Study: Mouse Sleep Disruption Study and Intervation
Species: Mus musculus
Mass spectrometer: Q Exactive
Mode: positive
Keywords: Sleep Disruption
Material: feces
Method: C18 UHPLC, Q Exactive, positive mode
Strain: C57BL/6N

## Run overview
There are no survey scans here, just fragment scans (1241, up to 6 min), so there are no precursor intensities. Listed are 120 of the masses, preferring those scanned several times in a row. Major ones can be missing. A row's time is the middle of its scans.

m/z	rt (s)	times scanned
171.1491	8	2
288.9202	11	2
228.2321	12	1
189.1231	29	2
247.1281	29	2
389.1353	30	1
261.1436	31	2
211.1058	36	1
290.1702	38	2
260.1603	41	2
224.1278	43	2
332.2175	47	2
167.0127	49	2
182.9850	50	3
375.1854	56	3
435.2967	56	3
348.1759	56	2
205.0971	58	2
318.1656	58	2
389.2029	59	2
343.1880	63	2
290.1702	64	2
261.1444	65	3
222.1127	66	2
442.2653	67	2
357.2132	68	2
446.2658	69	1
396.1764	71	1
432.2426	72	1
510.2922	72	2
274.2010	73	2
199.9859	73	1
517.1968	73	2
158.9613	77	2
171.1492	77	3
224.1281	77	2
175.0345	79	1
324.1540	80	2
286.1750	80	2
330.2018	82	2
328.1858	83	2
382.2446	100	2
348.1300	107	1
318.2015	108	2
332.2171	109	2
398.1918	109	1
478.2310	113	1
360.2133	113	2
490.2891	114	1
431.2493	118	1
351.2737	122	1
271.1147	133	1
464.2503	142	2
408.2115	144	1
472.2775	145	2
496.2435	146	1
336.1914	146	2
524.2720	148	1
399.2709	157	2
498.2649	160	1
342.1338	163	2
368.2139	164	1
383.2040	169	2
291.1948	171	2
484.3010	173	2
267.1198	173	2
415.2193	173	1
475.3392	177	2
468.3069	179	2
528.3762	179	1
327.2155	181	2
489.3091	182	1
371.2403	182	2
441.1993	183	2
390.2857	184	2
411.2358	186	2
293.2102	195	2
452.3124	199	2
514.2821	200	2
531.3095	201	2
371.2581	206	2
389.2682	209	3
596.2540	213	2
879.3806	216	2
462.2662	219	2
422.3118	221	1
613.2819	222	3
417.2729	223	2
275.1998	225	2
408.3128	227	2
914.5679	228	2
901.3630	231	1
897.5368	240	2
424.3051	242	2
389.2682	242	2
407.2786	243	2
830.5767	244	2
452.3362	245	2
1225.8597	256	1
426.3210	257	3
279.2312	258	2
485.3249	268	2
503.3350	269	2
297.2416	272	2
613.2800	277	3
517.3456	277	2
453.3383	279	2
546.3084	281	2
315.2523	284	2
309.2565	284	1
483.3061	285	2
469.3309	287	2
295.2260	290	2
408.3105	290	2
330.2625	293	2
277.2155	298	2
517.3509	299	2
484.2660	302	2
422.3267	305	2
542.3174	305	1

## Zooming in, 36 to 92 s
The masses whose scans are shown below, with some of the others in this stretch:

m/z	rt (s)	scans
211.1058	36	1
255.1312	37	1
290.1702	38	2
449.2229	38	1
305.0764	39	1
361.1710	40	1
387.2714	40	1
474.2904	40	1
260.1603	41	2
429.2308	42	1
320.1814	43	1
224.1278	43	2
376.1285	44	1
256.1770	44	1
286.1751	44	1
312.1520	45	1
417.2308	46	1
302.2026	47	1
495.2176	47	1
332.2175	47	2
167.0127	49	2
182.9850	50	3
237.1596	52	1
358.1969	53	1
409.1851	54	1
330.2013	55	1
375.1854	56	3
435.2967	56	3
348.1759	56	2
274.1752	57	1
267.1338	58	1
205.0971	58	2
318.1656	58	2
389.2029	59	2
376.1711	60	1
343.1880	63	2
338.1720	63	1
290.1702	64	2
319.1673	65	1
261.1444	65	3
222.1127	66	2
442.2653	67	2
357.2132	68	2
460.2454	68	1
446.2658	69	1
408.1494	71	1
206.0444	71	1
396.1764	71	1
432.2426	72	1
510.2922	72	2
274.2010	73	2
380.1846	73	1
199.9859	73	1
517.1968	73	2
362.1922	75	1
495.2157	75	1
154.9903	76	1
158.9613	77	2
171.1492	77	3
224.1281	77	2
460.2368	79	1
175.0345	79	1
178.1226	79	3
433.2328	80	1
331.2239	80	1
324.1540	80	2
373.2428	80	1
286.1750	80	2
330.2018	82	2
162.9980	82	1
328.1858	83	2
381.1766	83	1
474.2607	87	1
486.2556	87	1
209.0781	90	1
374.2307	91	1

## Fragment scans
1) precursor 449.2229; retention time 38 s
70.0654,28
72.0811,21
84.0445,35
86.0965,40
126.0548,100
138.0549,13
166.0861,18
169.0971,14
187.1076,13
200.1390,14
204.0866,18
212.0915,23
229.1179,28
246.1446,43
Ion C18H33N4O9+, likely [M+H]+ of C18H32N4O9; structure open. Confidence 0.95.
Peak assignments: 70.0654 C4H8N+; 72.0811 C4H10N+; 84.0445 C4H6NO+; 86.0965 C5H12N+; 126.0548 C6H8NO2+; 138.0549 C7H8NO2+; 166.0861 C9H12NO2+; 169.0971 C8H13N2O2+; 187.1076 C8H15N2O3+; 200.1390 C9H18N3O2+; 204.0866 C8H14NO5+; 212.0915 C10H14NO4+; 229.1179 C10H17N2O4+; 246.1446 C10H20N3O4+
Possible structures for C18H32N4O9 [M+H]+ (probability): CCC(C)C(NC(=O)C(N)CC(=O)NC1OC(CO)C(O)C(O)C1NC(C)=O)C(=O)O (in silico), p=9%; CC(=O)NC1C(NC(=O)CC(N)C(=O)NC(CC(C)C)C(=O)O)OC(CO)C(O)C1O (in silico), p=3%; not listed, p=88%

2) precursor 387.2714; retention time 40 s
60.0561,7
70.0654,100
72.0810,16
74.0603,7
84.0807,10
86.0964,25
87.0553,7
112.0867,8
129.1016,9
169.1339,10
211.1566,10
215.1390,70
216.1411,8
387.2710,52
Ion C17H35N6O4+, likely [M+H]+ of C17H34N6O4; structure open. Confidence 0.95. Likely class: Polypeptides.
Peak assignments: 70.0654 C4H8N+; 72.0810 C4H10N+; 74.0603 C3H8NO+; 84.0807 C5H10N+; 86.0964 C5H12N+; 87.0553 C3H7N2O+; 112.0867 C5H10N3+; 129.1016 C6H13N2O+; 169.1339 C9H17N2O+; 215.1390 C10H19N2O3+; 387.2710 C17H35N6O4+ (precursor)

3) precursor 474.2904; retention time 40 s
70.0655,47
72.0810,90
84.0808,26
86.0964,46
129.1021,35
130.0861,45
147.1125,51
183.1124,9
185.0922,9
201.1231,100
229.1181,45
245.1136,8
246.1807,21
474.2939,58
Ion C21H40N5O7+, likely [M+H]+ of C21H39N5O7; structure open. Confidence 0.97. Likely class: Polypeptides.
Peak assignments: 70.0655 C4H8N+; 72.0810 C4H10N+; 84.0808 C5H10N+; 86.0964 C5H12N+; 129.1021 C6H13N2O+; 130.0861 C6H12NO2+; 147.1125 C6H15N2O2+; 183.1124 C9H15N2O2+; 185.0922 C8H13N2O3+; 201.1231 C9H17N2O3+; 229.1181 C10H17N2O4+; 245.1136 C10H17N2O5+; 246.1807 C11H24N3O3+; 474.2939 C21H40N5O7+ (precursor)

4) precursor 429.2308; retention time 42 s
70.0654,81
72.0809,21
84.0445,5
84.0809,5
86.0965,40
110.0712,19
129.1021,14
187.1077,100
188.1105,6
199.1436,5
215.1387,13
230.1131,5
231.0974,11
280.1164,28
Ion C19H33N4O7+, likely [M+H]+ of C19H32N4O7; structure open. Confidence 0.94.
Peak assignments: 70.0654 C4H8N+; 72.0809 C4H10N+; 84.0445 C4H6NO+; 84.0809 C5H10N+; 86.0965 C5H12N+; 110.0712 C5H8N3+; 129.1021 C6H13N2O+; 187.1077 C8H15N2O3+; 199.1436 C10H19N2O2+; 215.1387 C10H19N2O3+; 230.1131 C9H16N3O4+; 231.0974 C9H15N2O5+

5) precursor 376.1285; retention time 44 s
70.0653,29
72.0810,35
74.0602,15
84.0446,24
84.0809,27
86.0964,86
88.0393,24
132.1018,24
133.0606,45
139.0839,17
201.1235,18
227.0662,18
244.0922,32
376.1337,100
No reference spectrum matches. No confident formula. Fragments with one fitting formula: 88.0393 C3H6NO2+, 86.0964 C5H12N+, 84.0809 C5H10N+, 84.0446 C4H6NO+, 74.0602 C3H8NO+, 72.0810 C4H10N+, 70.0653 C4H8N+.

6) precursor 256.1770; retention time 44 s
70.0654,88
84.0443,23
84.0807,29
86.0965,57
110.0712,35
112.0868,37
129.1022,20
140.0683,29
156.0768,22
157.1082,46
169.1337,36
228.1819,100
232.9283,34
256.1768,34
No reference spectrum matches. Ranked ion formulas (unconfirmed): C11H22N5O2+ 0.14. Neutral losses: CO to 228.1819. Fragments with one fitting formula: 169.1337 C9H17N2O+, 157.1082 C6H13N4O+, 129.1022 C6H13N2O+, 112.0868 C5H10N3+, 110.0712 C5H8N3+, 86.0965 C5H12N+, 84.0807 C5H10N+, 70.0654 C4H8N+.

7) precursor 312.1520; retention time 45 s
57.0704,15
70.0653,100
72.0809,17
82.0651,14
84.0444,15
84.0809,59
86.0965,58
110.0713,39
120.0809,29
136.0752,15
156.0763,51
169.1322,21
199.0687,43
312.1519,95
Ion C12H23N3NaO5+, likely [M+Na]+ of C12H23N3O5; structure open. This ion alone may not settle the call. Confidence 0.88.
Peak assignments: 57.0704 C4H9+; 70.0653 C4H8N+; 72.0809 C4H10N+; 82.0651 C5H8N+; 84.0444 C4H6NO+; 84.0809 C5H10N+; 86.0965 C5H12N+; 110.0713 C5H8N3+; 120.0809 C8H10N+; 136.0752 C8H10NO+; 156.0763 C6H10N3O2+; 199.0687 C6H12N2NaO4+; 312.1519 C12H23N3NaO5+ (precursor)

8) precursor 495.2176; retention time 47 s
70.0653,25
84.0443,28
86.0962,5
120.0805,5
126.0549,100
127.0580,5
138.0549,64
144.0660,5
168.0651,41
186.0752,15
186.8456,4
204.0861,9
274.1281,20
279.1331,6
Ion C20H35N2O12+, likely [M+H]+ of C20H34N2O12; structure open. Confidence 0.72.
Peak assignments: 70.0653 C4H8N+; 84.0443 C4H6NO+; 86.0962 C5H12N+; 120.0805 C8H10N+; 126.0549 C6H8NO2+; 138.0549 C7H8NO2+; 144.0660 C6H10NO3+; 168.0651 C8H10NO3+; 186.0752 C8H12NO4+; 204.0861 C8H14NO5+; 274.1281 C12H20NO6+

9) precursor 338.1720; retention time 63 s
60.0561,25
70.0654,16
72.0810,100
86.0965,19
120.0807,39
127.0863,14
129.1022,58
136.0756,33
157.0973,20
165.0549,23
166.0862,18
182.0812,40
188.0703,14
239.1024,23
Ion C16H24N3O5+, likely [M+H]+ of C16H23N3O5; structure open. Confidence 0.97.
Peak assignments: 70.0654 C4H8N+; 72.0810 C4H10N+; 86.0965 C5H12N+; 120.0807 C8H10N+; 127.0863 C6H11N2O+; 129.1022 C6H13N2O+; 136.0756 C8H10NO+; 157.0973 C7H13N2O2+; 165.0549 C9H9O3+; 166.0862 C9H12NO2+; 182.0812 C9H12NO3+; 188.0703 C11H10NO2+; 239.1024 C11H15N2O4+ loss of C5H9NO

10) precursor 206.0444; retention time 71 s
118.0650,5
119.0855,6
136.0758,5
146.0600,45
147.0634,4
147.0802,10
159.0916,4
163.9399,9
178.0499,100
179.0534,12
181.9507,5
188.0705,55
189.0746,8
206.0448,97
Likely xanthurenic acid, O=C(O)c1cc(O)c2cccc(O)c2n1 (C10H7NO4, [M+H]+). Confidence 0.74. Likely class: Quinolines and derivatives.
Peak assignments: 118.0650 C8H8N+ loss of C2O4; 178.0499 C9H8NO3+ loss of CO; 206.0448 C10H8NO4+ (precursor)
Possible structures for C10H7NO4 [M+H]+ (probability): xanthurenic acid, O=C(O)c1cc(O)c2cccc(O)c2n1, p=74%; not listed, p=26%

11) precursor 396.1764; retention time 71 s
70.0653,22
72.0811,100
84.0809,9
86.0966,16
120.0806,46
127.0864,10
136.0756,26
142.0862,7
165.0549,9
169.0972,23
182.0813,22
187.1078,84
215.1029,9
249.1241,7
Tentatively Asp-Val-Tyr, CC(C)C(NC(=O)C(N)CC(=O)O)C(=O)NC(Cc1ccc(O)cc1)C(=O)O or a related isomer (C18H25N3O7, [M+H]+). Confidence 0.60.
Peak assignments: 70.0653 C4H8N+; 72.0811 C4H10N+; 84.0809 C5H10N+; 86.0966 C5H12N+; 120.0806 C8H10N+; 127.0864 C6H11N2O+; 136.0756 C8H10NO+; 142.0862 C7H12NO2+; 165.0549 C9H9O3+; 169.0972 C8H13N2O2+; 182.0813 C9H12NO3+; 187.1078 C8H15N2O3+; 215.1029 C9H15N2O4+; 249.1241 C13H17N2O3+

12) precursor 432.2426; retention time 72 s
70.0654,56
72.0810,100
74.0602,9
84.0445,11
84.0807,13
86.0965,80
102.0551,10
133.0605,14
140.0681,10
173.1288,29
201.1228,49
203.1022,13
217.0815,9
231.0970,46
Ion C18H34N5O7+, likely [M+H]+ of C18H33N5O7; structure open. Confidence 0.81.
Peak assignments: 70.0654 C4H8N+; 72.0810 C4H10N+; 74.0602 C3H8NO+; 84.0445 C4H6NO+; 84.0807 C5H10N+; 86.0965 C5H12N+; 102.0551 C4H8NO2+; 133.0605 C4H9N2O3+; 173.1288 C8H17N2O2+; 201.1228 C9H17N2O3+; 203.1022 C8H15N2O4+; 217.0815 C8H13N2O5+; 231.0970 C9H15N2O5+

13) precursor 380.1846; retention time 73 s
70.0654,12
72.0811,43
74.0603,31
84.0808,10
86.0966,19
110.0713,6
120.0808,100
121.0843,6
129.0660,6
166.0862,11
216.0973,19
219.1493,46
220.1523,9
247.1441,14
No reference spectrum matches. Ranked ion formulas (unconfirmed): C15H30N3O6S+ 0.22. Fragments with one fitting formula: 129.0660 C5H9N2O2+, 120.0808 C8H10N+, 86.0966 C5H12N+, 84.0808 C5H10N+, 74.0603 C3H8NO+, 72.0811 C4H10N+, 70.0654 C4H8N+.

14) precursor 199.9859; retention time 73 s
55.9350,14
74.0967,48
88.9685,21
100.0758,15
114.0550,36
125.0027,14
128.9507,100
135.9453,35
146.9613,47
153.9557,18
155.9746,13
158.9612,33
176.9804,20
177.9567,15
Probably not a sample metabolite as such: iron adduct ion, FeC5H8N2O3+. This scan alone may not settle the call. Confidence 0.89.

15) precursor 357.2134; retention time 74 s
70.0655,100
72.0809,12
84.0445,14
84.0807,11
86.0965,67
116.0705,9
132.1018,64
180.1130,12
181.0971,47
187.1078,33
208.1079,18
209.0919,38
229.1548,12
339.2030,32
Ion C16H29N4O5+, likely [M+H]+ of C16H28N4O5; structure open. Confidence 0.99.
Peak assignments: 70.0655 C4H8N+; 72.0809 C4H10N+; 84.0445 C4H6NO+; 84.0807 C5H10N+; 86.0965 C5H12N+; 116.0705 C5H10NO2+; 132.1018 C6H14NO2+; 180.1130 C9H14N3O+; 181.0971 C9H13N2O2+; 187.1078 C8H15N2O3+; 208.1079 C10H14N3O2+; 209.0919 C10H13N2O3+; 229.1548 C11H21N2O3+; 339.2030 C16H27N4O4+ loss of H2O

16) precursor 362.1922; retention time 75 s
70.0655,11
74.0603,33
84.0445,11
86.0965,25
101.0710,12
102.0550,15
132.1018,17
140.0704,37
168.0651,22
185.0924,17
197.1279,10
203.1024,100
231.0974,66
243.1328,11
Ion C15H28N3O7+, likely [M+H]+ of C15H27N3O7; structure open. Confidence 0.98.
Peak assignments: 70.0655 C4H8N+; 74.0603 C3H8NO+; 84.0445 C4H6NO+; 86.0965 C5H12N+; 101.0710 C4H9N2O+; 102.0550 C4H8NO2+; 132.1018 C6H14NO2+; 140.0704 C7H10NO2+; 168.0651 C8H10NO3+; 185.0924 C8H13N2O3+; 197.1279 C10H17N2O2+; 203.1024 C8H15N2O4+; 231.0974 C9H15N2O5+; 243.1328 C11H19N2O4+
Possible structures for C15H27N3O7 [M+H]+ (probability): Thr-Glu-Leu, CC(C)CC(NC(=O)C(CCC(=O)O)NC(=O)C(N)C(C)O)C(=O)O, p=25%; Thr-Glu-Ile, CCC(C)C(NC(=O)C(CCC(=O)O)NC(=O)C(N)C(C)O)C(=O)O, p=9%; not listed, p=66%

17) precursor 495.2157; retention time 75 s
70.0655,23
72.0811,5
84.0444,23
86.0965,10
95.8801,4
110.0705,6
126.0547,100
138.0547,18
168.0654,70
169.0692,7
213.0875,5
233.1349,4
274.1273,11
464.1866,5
Ion C20H35N2O12+, likely [M+H]+ of C20H34N2O12; structure open. Confidence 0.72.
Peak assignments: 70.0655 C4H8N+; 72.0811 C4H10N+; 84.0444 C4H6NO+; 86.0965 C5H12N+; 126.0547 C6H8NO2+; 138.0547 C7H8NO2+; 168.0654 C8H10NO3+; 213.0875 C9H13N2O4+; 274.1273 C12H20NO6+

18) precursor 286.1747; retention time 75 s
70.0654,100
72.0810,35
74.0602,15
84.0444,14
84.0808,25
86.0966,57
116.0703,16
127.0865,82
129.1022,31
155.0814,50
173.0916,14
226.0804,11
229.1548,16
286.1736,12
Ion C13H24N3O4+, likely [M+H]+ of C13H23N3O4; structure open. Confidence 0.97.
Peak assignments: 70.0654 C4H8N+; 72.0810 C4H10N+; 74.0602 C3H8NO+; 84.0444 C4H6NO+; 84.0808 C5H10N+; 86.0966 C5H12N+; 116.0703 C5H10NO2+; 127.0865 C6H11N2O+; 129.1022 C6H13N2O+; 155.0814 C7H11N2O2+; 173.0916 C7H13N2O3+; 229.1548 C11H21N2O3+ loss of C2H3NO; 286.1736 C13H24N3O4+ (precursor)
Possible structures for C13H23N3O4 [M+H]+ (probability): Gly-Pro-Ile, CCC(C)C(NC(=O)C1CCCN1C(=O)CN)C(=O)O, p=15%; Gly-Pro-Leu, CC(C)CC(NC(=O)C1CCCN1C(=O)CN)C(=O)O, p=10%; not listed, p=75%

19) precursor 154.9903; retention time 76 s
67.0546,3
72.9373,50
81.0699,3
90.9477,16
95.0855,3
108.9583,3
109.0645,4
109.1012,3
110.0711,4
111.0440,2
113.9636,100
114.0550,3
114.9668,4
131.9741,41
Reads as inorganic or metal-containing ion. Confidence 0.80.

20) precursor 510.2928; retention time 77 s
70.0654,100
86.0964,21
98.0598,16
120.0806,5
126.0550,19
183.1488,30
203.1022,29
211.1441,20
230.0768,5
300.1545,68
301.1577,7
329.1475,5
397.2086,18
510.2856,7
Ion C24H40N5O7+, likely [M+H]+ of C24H39N5O7; structure open. Confidence 0.94.
Peak assignments: 70.0654 C4H8N+; 86.0964 C5H12N+; 98.0598 C5H8NO+; 120.0806 C8H10N+; 126.0550 C6H8NO2+; 183.1488 C10H19N2O+; 203.1022 C8H15N2O4+; 211.1441 C11H19N2O2+; 230.0768 C8H12N3O5+; 300.1545 C13H22N3O5+; 397.2086 C18H29N4O6+

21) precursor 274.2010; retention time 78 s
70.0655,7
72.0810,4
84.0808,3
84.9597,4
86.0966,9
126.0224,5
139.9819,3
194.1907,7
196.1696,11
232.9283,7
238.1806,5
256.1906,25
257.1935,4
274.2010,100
Ion C14H28NO4+, likely [M+H]+ of C14H27NO4; structure open. Confidence 0.93.
Peak assignments: 70.0655 C4H8N+; 72.0810 C4H10N+; 84.0808 C5H10N+; 86.0966 C5H12N+; 194.1907 C13H24N+ loss of CH4O4; 196.1696 C12H22NO+ loss of C2H6O3; 238.1806 C14H24NO2+ loss of 2 H2O; 256.1906 C14H26NO3+ loss of H2O; 274.2010 C14H28NO4+ (precursor)
Possible structures for C14H27NO4 [M+H]+ (probability): CC1NC(CCCCCC(O)CC(=O)O)CCC1O (in silico), p=15%; CCCC(O)CC1CCCC(CC(O)CC(=O)O)N1 (in silico), p=4%; not listed, p=81%

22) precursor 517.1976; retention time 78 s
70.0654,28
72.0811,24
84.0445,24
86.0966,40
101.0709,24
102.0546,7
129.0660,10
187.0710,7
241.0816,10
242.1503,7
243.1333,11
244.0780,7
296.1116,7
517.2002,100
Comes out with scan 17, and together they fit one molecule, C20H34N2O12, as [M+H]+ there and [M+Na]+ here. That would make the ion C20H34N2NaO12+.
Peak assignments: 70.0654 C4H8N+; 72.0811 C4H10N+; 84.0445 C4H6NO+; 86.0966 C5H12N+; 101.0709 C4H9N2O+; 102.0546 C4H8NO2+; 129.0660 C5H9N2O2+; 187.0710 C7H11N2O4+; 241.0816 C10H13N2O5+; 242.1503 C14H21NNaO+; 243.1333 C11H19N2O4+; 244.0780 C8H15NNaO6+; 517.2002 C20H34N2NaO12+ (precursor)

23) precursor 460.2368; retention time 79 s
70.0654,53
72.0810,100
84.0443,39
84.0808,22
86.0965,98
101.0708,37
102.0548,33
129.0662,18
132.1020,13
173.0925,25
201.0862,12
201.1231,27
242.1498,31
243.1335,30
Ion C19H34N5O8+, likely [M+H]+ of C19H33N5O8; structure open. Confidence 0.84.
Peak assignments: 70.0654 C4H8N+; 72.0810 C4H10N+; 84.0443 C4H6NO+; 84.0808 C5H10N+; 86.0965 C5H12N+; 101.0708 C4H9N2O+; 102.0548 C4H8NO2+; 129.0662 C5H9N2O2+; 132.1020 C6H14NO2+; 173.0925 C7H13N2O3+; 201.0862 C8H13N2O4+; 201.1231 C9H17N2O3+; 242.1498 C11H20N3O3+; 243.1335 C11H19N2O4+

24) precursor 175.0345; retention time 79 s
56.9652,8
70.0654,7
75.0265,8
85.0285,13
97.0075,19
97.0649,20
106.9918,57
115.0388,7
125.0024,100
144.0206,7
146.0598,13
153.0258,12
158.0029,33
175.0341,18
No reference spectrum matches. No confident formula.

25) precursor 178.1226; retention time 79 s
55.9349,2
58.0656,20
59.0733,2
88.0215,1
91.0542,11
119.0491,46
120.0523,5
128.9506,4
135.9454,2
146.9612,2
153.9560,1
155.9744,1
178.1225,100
Likely trimethyl(phenacyl)azanium, C[N+](C)(C)CC(=O)c1ccccc1 (C11H16NO, [M]+). This scan alone may not settle the call. Confidence 0.72.
Peak assignments: 58.0656 C3H8N+ dimethyliminium; 91.0542 C7H7+ loss of C4H9NO; 119.0491 C8H7O+ (*CC(=O)c1ccccc1); 178.1225 C11H16NO+ (precursor)
Possible structures for C11H16NO [M]+ (probability): trimethyl(phenacyl)azanium, C[N+](C)(C)CC(=O)c1ccccc1, p=72%; not listed, p=28%

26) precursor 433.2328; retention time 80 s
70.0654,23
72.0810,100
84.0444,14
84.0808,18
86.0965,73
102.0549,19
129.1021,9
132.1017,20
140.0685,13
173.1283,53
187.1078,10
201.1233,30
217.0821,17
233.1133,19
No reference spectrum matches. Ranked ion formulas (unconfirmed): C23H33N2O6+ 0.46. Fragments with one fitting formula: 102.0549 C4H8NO2+, 86.0965 C5H12N+, 84.0808 C5H10N+, 84.0444 C4H6NO+, 72.0810 C4H10N+, 70.0654 C4H8N+.

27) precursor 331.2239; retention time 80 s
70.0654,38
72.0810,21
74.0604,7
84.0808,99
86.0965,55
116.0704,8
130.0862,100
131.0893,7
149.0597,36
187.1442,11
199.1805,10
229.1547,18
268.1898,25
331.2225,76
Ion C16H31N2O5+, likely [M+H]+ of C16H30N2O5; structure open. Confidence 0.74.
Peak assignments: 70.0654 C4H8N+; 72.0810 C4H10N+; 74.0604 C3H8NO+; 84.0808 C5H10N+; 86.0965 C5H12N+; 116.0704 C5H10NO2+; 130.0862 C6H12NO2+; 149.0597 C9H9O2+; 187.1442 C9H19N2O2+; 199.1805 C11H23N2O+; 229.1547 C11H21N2O3+; 268.1898 C15H26NO3+ loss of CH5NO2; 331.2225 C16H31N2O5+ (precursor)

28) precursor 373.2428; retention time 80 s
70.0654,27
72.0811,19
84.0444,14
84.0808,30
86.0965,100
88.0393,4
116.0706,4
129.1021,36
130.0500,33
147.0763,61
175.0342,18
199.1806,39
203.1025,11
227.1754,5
Tentatively Ile-Ile-Gln, CCC(C)C(N)C(=O)NC(C(=O)NC(CCC(N)=O)C(=O)O)C(C)CC or a related isomer (C17H32N4O5, [M+H]+). Confidence 0.52.
Peak assignments: 70.0654 C4H8N+; 72.0811 C4H10N+; 84.0444 C4H6NO+; 84.0808 C5H10N+; 86.0965 C5H12N+; 129.1021 C6H13N2O+; 130.0500 C5H8NO3+; 147.0763 C5H11N2O3+; 175.0342 C5H7N2O5+; 199.1806 C11H23N2O+; 203.1025 C8H15N2O4+; 227.1754 C12H23N2O2+
Possible structures for C17H32N4O5 [M+H]+ (probability): Ile-Ile-Gln, CCC(C)C(N)C(=O)NC(C(=O)NC(CCC(N)=O)C(=O)O)C(C)CC, p=12%; Ile-Leu-Gln, CCC(C)C(N)C(=O)NC(CC(C)C)C(=O)NC(CCC(N)=O)C(=O)O, p=4%; Leu-Leu-Gln, CC(C)CC(N)C(=O)NC(CC(C)C)C(=O)NC(CCC(N)=O)C(=O)O, p=3%; not listed, p=81%

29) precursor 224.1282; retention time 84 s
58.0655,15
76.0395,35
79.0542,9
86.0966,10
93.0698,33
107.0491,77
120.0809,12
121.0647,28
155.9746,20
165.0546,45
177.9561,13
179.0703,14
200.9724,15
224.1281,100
Composition C12H18NO3+; not identified further. Confidence 0.92.
Peak assignments: 58.0655 C3H8N+; 76.0395 C2H6NO2+; 79.0542 C6H7+; 86.0966 C5H12N+; 93.0698 C7H9+; 107.0491 C7H7O+; 120.0809 C8H10N+; 121.0647 C8H9O+; 165.0546 C9H9O3+ loss of C3H9N; 179.0703 C10H11O3+ loss of C2H7N; 224.1281 C12H18NO3+ (precursor)

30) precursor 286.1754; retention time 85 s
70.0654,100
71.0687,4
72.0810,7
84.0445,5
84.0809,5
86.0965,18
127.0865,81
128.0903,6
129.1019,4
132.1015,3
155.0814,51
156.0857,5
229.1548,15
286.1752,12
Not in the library, but it fragments like diprotin A (CCC(C)C(N)C(=O)N1CCCC1C(=O)NC(C(=O)O)C(C)CC) offset by -56.0626 = -C4H8. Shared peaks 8, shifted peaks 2. Likely C13H23N3O4, observed as [M+H]+. The scaffold is a hypothesis.
Peak assignments: 70.0654 C4H8N+; 72.0810 C4H10N+; 84.0445 C4H6NO+; 84.0809 C5H10N+; 86.0965 C5H12N+; 127.0865 C6H11N2O+; 129.1019 C6H13N2O+; 132.1015 C6H14NO2+; 155.0814 C7H11N2O2+; 229.1548 C11H21N2O3+ loss of C2H3NO; 286.1752 C13H24N3O4+ (precursor)

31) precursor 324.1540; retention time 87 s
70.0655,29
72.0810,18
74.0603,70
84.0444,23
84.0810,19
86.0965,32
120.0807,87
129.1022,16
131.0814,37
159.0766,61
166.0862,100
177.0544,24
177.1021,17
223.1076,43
[M+H]+ of C15H21N3O5; probably Thr-Gly-Phe, CC(O)C(N)C(=O)NCC(=O)NC(Cc1ccccc1)C(=O)O or a near isomer. Confidence 0.74. Likely class: Polypeptides.
Peak assignments: 70.0655 C4H8N+; 72.0810 C4H10N+; 74.0603 C3H8NO+; 84.0444 C4H6NO+; 84.0810 C5H10N+; 86.0965 C5H12N+; 120.0807 C8H10N+; 129.1022 C6H13N2O+; 131.0814 C5H11N2O2+; 159.0766 C6H11N2O3+; 166.0862 C9H12NO2+; 177.0544 C10H9O3+; 177.1021 C10H13N2O+; 223.1076 C11H15N2O3+

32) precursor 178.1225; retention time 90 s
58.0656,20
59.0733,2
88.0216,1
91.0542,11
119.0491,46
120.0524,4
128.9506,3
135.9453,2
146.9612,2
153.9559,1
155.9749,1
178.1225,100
Composition C11H16NO+; not identified further. Confidence 1.00.
Peak assignments: 58.0656 C3H8N+; 91.0542 C7H7+ loss of C4H9NO; 119.0491 C8H7O+ loss of C3H9N; 178.1225 C11H16NO+ (precursor)
Possible structures for C11H16NO [M]+ (probability): (3-formylphenyl)methyl-trimethylazanium, C[N+](C)(C)Cc1cccc(C=O)c1, p=34%; (2-formylphenyl)methyl-trimethylazanium, C[N+](C)(C)Cc1ccccc1C=O, p=27%; trimethyl(phenacyl)azanium, C[N+](C)(C)CC(=O)c1ccccc1, p=16%; (4-formylphenyl)methyl-trimethylazanium, C[N+](C)(C)Cc1ccc(C=O)cc1, p=4%; not listed, p=19%

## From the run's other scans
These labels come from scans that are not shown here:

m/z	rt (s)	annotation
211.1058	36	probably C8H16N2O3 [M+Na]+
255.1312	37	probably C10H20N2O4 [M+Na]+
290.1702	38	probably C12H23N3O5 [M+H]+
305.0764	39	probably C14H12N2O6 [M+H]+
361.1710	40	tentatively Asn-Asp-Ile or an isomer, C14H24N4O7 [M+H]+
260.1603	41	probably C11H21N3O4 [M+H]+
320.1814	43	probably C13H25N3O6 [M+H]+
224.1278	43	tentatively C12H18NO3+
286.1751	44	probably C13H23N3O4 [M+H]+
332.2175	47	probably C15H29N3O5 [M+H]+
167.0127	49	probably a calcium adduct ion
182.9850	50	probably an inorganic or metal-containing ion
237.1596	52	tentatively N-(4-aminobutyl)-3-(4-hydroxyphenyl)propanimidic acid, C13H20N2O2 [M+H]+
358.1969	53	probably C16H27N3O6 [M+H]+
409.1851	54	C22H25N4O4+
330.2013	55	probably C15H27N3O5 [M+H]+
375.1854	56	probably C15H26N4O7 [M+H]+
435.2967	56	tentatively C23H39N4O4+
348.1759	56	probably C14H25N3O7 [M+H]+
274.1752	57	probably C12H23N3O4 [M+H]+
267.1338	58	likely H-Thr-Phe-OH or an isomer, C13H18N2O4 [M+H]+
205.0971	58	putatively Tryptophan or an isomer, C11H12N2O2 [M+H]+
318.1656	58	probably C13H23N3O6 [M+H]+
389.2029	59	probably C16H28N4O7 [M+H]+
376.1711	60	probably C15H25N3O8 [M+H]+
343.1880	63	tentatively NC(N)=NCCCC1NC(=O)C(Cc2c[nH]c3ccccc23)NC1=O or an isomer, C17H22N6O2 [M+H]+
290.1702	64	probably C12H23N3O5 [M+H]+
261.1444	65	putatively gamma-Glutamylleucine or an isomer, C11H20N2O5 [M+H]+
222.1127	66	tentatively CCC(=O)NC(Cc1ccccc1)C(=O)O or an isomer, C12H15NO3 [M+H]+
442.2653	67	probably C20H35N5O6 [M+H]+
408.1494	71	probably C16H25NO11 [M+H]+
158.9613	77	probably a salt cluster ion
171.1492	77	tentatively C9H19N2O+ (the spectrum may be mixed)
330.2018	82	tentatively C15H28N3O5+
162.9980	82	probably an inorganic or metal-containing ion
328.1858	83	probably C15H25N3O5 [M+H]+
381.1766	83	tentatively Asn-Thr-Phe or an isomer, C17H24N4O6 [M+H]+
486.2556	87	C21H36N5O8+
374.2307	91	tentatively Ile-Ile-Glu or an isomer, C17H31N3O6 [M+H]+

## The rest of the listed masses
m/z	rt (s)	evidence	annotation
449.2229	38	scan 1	probably C18H32N4O9 [M+H]+
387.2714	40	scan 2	probably C17H34N6O4 [M+H]+
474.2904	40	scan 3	probably C21H39N5O7 [M+H]+
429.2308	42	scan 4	probably C19H32N4O7 [M+H]+
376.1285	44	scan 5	unassigned
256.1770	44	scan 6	unassigned
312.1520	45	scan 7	probably C12H23N3O5 [M+Na]+
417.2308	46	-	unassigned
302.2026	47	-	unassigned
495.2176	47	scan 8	probably C20H34N2O12 [M+H]+
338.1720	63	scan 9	probably C16H23N3O5 [M+H]+
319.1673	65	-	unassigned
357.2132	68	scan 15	probably C16H28N4O5 [M+H]+
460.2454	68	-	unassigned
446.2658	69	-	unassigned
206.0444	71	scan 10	likely xanthurenic acid, C10H7NO4 [M+H]+
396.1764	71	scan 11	tentatively Asp-Val-Tyr or an isomer, C18H25N3O7 [M+H]+
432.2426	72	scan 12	probably C18H33N5O7 [M+H]+
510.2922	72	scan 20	probably C24H39N5O7 [M+H]+
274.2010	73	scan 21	probably C14H27NO4 [M+H]+
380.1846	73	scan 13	unassigned
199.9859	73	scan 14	probably an iron adduct ion
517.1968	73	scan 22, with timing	probably [M+Na]+ of the molecule that gives 495.2157 (C20H34N2O12)
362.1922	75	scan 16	probably C15H27N3O7 [M+H]+
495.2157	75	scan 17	probably C20H34N2O12 [M+H]+
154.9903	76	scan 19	probably an inorganic or metal-containing ion
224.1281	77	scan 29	C12H18NO3+
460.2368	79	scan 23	probably C19H33N5O8 [M+H]+
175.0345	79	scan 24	unassigned
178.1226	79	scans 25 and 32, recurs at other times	likely trimethyl(phenacyl)azanium, C11H16NO [M]+ (perhaps background, or a peak's tail)
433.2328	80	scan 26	unassigned
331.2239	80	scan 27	probably C16H30N2O5 [M+H]+
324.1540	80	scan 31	likely Thr-Gly-Phe or an isomer, C15H21N3O5 [M+H]+
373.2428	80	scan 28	tentatively Ile-Ile-Gln or an isomer, C17H32N4O5 [M+H]+
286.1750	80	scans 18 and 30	probably C13H23N3O4 [M+H]+
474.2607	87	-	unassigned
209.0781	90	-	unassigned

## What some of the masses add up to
- At 75 s, 2 masses probably come from one molecule, C20H34N2O12: 495.2157 [M+H]+ and 517.1968 [M+Na]+.